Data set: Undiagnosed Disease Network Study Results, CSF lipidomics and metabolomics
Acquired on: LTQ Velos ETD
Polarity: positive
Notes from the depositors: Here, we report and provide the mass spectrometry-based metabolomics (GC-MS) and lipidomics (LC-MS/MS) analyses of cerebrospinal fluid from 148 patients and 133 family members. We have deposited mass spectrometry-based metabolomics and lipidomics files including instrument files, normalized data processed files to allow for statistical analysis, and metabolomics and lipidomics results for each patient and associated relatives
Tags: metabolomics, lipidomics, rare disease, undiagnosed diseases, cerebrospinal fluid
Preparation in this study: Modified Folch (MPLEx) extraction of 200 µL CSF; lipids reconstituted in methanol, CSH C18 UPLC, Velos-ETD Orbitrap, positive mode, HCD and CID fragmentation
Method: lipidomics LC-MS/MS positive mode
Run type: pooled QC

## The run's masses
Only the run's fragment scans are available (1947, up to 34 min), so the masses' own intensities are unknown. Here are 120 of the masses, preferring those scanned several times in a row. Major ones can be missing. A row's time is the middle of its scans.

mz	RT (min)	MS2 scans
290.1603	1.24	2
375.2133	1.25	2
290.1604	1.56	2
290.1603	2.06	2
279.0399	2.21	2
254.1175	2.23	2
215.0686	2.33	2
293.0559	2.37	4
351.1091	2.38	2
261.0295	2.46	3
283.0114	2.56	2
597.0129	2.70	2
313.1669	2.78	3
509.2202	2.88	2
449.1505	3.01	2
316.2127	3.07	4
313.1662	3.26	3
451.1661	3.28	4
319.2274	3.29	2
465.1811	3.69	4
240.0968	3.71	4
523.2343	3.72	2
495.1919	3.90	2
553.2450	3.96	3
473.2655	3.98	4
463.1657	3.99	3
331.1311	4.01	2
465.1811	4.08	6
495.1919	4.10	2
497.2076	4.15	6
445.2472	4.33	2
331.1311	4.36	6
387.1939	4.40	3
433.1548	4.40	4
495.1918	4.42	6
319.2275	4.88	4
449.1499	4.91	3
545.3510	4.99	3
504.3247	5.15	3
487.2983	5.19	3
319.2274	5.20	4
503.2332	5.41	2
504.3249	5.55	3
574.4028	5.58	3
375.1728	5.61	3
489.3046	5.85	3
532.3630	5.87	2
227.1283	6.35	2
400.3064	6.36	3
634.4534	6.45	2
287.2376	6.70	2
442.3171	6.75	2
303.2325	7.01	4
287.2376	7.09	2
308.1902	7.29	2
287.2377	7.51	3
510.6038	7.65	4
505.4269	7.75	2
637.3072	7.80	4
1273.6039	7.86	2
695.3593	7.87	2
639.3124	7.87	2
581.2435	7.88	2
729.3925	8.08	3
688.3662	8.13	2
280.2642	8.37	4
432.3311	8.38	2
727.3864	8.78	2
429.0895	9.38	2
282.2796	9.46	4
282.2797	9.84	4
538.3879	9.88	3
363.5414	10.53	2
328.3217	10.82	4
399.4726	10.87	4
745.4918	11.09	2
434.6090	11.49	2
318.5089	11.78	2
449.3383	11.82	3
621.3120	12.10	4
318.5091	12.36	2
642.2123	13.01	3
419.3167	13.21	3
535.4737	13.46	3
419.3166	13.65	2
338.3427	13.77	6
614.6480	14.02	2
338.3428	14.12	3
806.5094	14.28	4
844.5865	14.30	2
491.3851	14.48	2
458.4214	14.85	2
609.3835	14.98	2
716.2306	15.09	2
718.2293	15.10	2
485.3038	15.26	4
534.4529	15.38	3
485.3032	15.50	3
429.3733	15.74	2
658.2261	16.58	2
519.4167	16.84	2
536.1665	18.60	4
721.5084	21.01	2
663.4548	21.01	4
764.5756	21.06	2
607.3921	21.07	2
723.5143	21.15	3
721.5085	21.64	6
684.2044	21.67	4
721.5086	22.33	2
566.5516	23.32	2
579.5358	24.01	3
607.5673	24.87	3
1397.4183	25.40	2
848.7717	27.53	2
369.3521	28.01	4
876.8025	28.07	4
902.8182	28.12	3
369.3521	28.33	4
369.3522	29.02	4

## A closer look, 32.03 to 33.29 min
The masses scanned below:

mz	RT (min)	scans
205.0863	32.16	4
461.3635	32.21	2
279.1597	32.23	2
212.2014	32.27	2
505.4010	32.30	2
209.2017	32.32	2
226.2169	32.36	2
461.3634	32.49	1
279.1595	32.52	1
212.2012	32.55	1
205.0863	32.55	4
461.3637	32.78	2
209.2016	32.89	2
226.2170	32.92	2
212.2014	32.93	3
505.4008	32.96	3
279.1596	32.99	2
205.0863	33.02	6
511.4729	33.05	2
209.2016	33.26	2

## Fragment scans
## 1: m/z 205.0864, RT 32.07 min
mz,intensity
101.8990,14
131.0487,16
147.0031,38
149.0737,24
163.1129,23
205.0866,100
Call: Tentative composition C12H13O3+. This scan alone may not settle the call.

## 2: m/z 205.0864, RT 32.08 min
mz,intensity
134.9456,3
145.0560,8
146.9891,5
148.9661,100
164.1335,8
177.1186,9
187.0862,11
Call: Tentative composition C12H13O3+. This scan alone may not settle the call. Some main peaks are unassigned, so the spectrum may be mixed.

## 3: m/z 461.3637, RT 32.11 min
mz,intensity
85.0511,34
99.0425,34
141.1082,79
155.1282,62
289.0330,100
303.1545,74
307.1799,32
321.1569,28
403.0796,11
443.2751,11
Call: Tentative composition C29H49O4+. Another ion of the same compound would help confirm this. Some main peaks are unassigned, so the spectrum may be mixed.

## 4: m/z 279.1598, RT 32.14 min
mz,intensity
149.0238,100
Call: Ion C16H23O4+, likely [M+H]+ of C16H22O4; structure open. Class: Benzene and substituted derivatives.
Peaks: 149.0238 C8H5O3+
Structure candidates for C16H22O4 [M+H]+, most likely first: Dibutyl phthalate, CCCCOC(=O)c1ccccc1C(=O)OCCCC: 0.34; Diisobutyl phthalate, CC(C)COC(=O)c1ccccc1C(=O)OCC(C)C: 0.06; Octyl hydrogen phthalate, CCCCCCCCOC(=O)c1ccccc1C(=O)O: 0.06; something else: 0.54

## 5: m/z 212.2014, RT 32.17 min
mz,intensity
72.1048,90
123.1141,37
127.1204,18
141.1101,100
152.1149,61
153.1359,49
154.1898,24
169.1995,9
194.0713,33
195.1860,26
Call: Tentative composition C13H26NO+. This scan alone may not settle the call. Some main peaks are unassigned, so the spectrum may be mixed.

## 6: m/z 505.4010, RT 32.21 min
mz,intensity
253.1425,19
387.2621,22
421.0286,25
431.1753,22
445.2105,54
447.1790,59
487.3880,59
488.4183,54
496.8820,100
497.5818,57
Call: Tentative composition C30H53N2O4+.

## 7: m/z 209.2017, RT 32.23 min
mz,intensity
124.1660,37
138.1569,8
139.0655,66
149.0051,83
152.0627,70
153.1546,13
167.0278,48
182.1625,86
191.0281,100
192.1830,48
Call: Tentative composition C13H25N2+. This scan alone may not settle the call.

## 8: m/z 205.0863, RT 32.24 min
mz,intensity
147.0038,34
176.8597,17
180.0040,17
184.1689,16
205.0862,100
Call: Tentative composition C12H13O3+.

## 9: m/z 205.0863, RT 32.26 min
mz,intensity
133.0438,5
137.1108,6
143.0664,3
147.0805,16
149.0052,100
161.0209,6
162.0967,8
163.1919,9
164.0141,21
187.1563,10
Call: Tentative composition C12H13O3+. This scan alone may not settle the call. Some main peaks are unassigned, so the spectrum may be mixed.

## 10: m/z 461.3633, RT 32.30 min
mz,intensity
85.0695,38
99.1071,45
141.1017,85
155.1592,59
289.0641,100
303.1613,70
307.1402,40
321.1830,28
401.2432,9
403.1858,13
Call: Tentative composition C29H49O4+. Another ion of the same compound would help confirm this. Some main peaks are unassigned, so the spectrum may be mixed.

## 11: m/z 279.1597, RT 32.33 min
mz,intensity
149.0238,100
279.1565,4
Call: Ion C16H23O4+, likely [M+H]+ of C16H22O4; structure open. Class: Benzene and substituted derivatives.
Peaks: 149.0238 C8H5O3+; 279.1565 precursor
Structure candidates for C16H22O4 [M+H]+, most likely first: Dibutyl phthalate, CCCCOC(=O)c1ccccc1C(=O)OCCCC: 0.34; Diisobutyl phthalate, CC(C)COC(=O)c1ccccc1C(=O)OCC(C)C: 0.06; Octyl hydrogen phthalate, CCCCCCCCOC(=O)c1ccccc1C(=O)O: 0.06; something else: 0.54

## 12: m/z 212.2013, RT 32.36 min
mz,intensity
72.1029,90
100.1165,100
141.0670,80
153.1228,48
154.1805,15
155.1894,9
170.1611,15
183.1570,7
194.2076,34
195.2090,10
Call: Tentative composition C13H26NO+. Some main peaks are unassigned, so the spectrum may be mixed.

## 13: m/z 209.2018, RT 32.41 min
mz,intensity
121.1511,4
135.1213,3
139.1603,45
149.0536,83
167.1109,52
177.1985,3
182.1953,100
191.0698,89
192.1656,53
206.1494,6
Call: Tentative composition C13H25N2+. This scan alone may not settle the call.

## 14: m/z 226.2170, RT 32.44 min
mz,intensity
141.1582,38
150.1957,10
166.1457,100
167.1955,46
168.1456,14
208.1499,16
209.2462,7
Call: Tentative composition C14H28NO+. This scan alone may not settle the call.

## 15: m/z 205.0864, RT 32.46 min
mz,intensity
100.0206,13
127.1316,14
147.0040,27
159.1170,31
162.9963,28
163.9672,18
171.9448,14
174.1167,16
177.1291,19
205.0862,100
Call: Ion formula C12H13O3+; adduct and structure open. This scan alone may not settle the call.

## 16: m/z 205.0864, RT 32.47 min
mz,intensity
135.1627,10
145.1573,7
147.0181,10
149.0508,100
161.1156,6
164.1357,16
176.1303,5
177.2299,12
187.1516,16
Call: Tentative composition C12H13O3+. This scan alone may not settle the call. Some main peaks are unassigned, so the spectrum may be mixed.

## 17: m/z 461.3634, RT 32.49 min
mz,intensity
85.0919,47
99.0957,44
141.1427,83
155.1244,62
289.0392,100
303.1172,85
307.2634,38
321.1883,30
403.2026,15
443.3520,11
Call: Tentative composition C29H49O4+. Another ion of the same compound would help confirm this. Some main peaks are unassigned, so the spectrum may be mixed.

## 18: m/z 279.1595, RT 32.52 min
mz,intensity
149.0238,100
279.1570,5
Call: Ion C16H23O4+, likely [M+H]+ of C16H22O4; structure open. Class: Benzene and substituted derivatives.
Peaks: 149.0238 C8H5O3+; 279.1570 precursor
Structure candidates for C16H22O4 [M+H]+, most likely first: Dibutyl phthalate, CCCCOC(=O)c1ccccc1C(=O)OCCCC: 0.34; Diisobutyl phthalate, CC(C)COC(=O)c1ccccc1C(=O)OCC(C)C: 0.05; Octyl hydrogen phthalate, CCCCCCCCOC(=O)c1ccccc1C(=O)O: 0.05; something else: 0.56

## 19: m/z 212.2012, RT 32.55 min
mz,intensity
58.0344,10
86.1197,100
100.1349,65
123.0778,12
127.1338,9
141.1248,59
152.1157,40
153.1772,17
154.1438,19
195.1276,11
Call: Tentative composition C13H26NO+. This scan alone may not settle the call. Some main peaks are unassigned, so the spectrum may be mixed.

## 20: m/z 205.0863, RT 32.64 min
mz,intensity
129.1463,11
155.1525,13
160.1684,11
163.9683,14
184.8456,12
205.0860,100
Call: Tentative composition C12H13O3+.

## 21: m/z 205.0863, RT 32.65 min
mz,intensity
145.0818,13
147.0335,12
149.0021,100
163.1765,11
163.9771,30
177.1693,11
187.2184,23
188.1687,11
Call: Tentative composition C12H13O3+. This scan alone may not settle the call. Some main peaks are unassigned, so the spectrum may be mixed.

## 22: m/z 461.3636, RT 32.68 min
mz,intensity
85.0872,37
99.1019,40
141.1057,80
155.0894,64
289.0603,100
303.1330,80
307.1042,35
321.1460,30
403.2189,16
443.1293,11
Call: Tentative composition C29H49O4+. Another ion of the same compound would help confirm this. Some main peaks are unassigned, so the spectrum may be mixed.

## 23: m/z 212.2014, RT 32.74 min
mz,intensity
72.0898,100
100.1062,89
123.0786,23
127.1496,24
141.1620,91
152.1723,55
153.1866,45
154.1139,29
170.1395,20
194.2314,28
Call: Tentative composition C13H26NO+. This scan alone may not settle the call. Some main peaks are unassigned, so the spectrum may be mixed.

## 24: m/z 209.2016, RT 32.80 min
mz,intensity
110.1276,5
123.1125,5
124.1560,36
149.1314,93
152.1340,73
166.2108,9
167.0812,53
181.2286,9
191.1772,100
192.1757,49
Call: Tentative composition C13H25N2+.

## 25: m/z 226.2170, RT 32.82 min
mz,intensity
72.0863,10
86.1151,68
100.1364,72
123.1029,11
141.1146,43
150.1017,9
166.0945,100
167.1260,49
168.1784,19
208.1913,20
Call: Tentative composition C14H28NO+. This scan alone may not settle the call. Some main peaks are unassigned, so the spectrum may be mixed.

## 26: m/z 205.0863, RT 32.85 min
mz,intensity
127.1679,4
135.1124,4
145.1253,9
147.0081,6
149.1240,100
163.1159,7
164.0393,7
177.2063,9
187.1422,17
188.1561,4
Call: Tentative composition C12H13O3+. This scan alone may not settle the call. Some main peaks are unassigned, so the spectrum may be mixed.

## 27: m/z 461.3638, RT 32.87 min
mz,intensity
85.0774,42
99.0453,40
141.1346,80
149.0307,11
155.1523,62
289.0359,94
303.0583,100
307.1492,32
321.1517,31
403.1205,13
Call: Tentative composition C29H49O4+. Another ion of the same compound would help confirm this. Some main peaks are unassigned, so the spectrum may be mixed.

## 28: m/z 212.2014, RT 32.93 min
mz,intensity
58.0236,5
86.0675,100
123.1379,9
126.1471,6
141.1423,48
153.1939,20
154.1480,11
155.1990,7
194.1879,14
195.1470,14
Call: Tentative composition C13H26NO+. This scan alone may not settle the call.

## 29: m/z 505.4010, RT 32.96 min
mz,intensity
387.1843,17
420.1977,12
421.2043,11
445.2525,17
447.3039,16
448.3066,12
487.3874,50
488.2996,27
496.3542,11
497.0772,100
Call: Tentative composition C30H53N2O4+.

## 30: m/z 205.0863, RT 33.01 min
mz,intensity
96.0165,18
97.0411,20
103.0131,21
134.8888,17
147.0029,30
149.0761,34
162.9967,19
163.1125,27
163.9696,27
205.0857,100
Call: Tentative composition C12H13O3+.

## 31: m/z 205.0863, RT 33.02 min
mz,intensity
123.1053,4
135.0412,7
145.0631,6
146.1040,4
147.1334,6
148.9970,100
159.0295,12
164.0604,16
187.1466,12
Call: Tentative composition C12H13O3+. This scan alone may not settle the call. Some main peaks are unassigned, so the spectrum may be mixed.

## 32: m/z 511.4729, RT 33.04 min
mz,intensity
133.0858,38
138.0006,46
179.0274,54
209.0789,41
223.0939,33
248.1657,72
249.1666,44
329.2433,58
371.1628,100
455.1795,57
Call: By mass alone: 133.0858 C6H13O3+. Commonly read as 133.0858 (polyethylene glycol unit), though other structures fit. Formula: undetermined. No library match.

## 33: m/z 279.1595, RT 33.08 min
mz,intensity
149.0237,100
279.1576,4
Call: Ion C16H23O4+, likely [M+H]+ of C16H22O4; structure open. Class: Benzene and substituted derivatives.
Peaks: 149.0237 C8H5O3+; 279.1576 precursor
Structure candidates for C16H22O4 [M+H]+, most likely first: Dibutyl phthalate, CCCCOC(=O)c1ccccc1C(=O)OCCCC: 0.34; Diisobutyl phthalate, CC(C)COC(=O)c1ccccc1C(=O)OCC(C)C: 0.06; Octyl hydrogen phthalate, CCCCCCCCOC(=O)c1ccccc1C(=O)O: 0.05; something else: 0.55

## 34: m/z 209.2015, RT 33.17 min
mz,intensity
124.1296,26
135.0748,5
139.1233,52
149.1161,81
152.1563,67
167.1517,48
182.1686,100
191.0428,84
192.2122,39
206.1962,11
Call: Likely siloxane background ion. This scan alone may not settle the call.

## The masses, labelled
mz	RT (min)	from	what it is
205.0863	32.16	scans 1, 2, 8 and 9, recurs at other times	tentatively C12H13O3+ (perhaps background, or a peak's tail)
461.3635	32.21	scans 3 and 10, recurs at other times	tentatively C29H49O4+ (the spectrum may be mixed) (perhaps background, or a peak's tail)
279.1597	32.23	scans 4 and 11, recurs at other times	probably C16H22O4 [M+H]+ (perhaps background, or a peak's tail)
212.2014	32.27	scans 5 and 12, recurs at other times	tentatively C13H26NO+ (the spectrum may be mixed) (perhaps background, or a peak's tail)
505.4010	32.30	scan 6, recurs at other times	tentatively C30H53N2O4+ (perhaps background, or a peak's tail)
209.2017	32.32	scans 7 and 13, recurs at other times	tentatively C13H25N2+ (perhaps background, or a peak's tail)
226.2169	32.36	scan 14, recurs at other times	tentatively C14H28NO+ (perhaps background, or a peak's tail)
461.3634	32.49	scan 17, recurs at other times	tentatively C29H49O4+ (the spectrum may be mixed) (perhaps background, or a peak's tail)
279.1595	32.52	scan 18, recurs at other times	probably C16H22O4 [M+H]+ (perhaps background, or a peak's tail)
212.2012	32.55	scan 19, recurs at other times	tentatively C13H26NO+ (the spectrum may be mixed) (perhaps background, or a peak's tail)
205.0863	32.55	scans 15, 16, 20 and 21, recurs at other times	probably C12H13O3+ (perhaps background, or a peak's tail)
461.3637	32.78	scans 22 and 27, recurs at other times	tentatively C29H49O4+ (the spectrum may be mixed) (perhaps background, or a peak's tail)
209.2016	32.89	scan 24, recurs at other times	tentatively C13H25N2+ (perhaps background, or a peak's tail)
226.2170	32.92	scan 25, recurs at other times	tentatively C14H28NO+ (the spectrum may be mixed) (perhaps background, or a peak's tail)
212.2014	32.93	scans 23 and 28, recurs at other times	tentatively C13H26NO+ (the spectrum may be mixed) (perhaps background, or a peak's tail)
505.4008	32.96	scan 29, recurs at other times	tentatively C30H53N2O4+ (perhaps background, or a peak's tail)
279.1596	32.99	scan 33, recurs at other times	probably C16H22O4 [M+H]+ (perhaps background, or a peak's tail)
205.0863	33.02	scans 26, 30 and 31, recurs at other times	tentatively C12H13O3+ (the spectrum may be mixed) (perhaps background, or a peak's tail)
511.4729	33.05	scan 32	not assigned
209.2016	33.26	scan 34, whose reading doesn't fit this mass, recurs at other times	not assigned (perhaps background, or a peak's tail)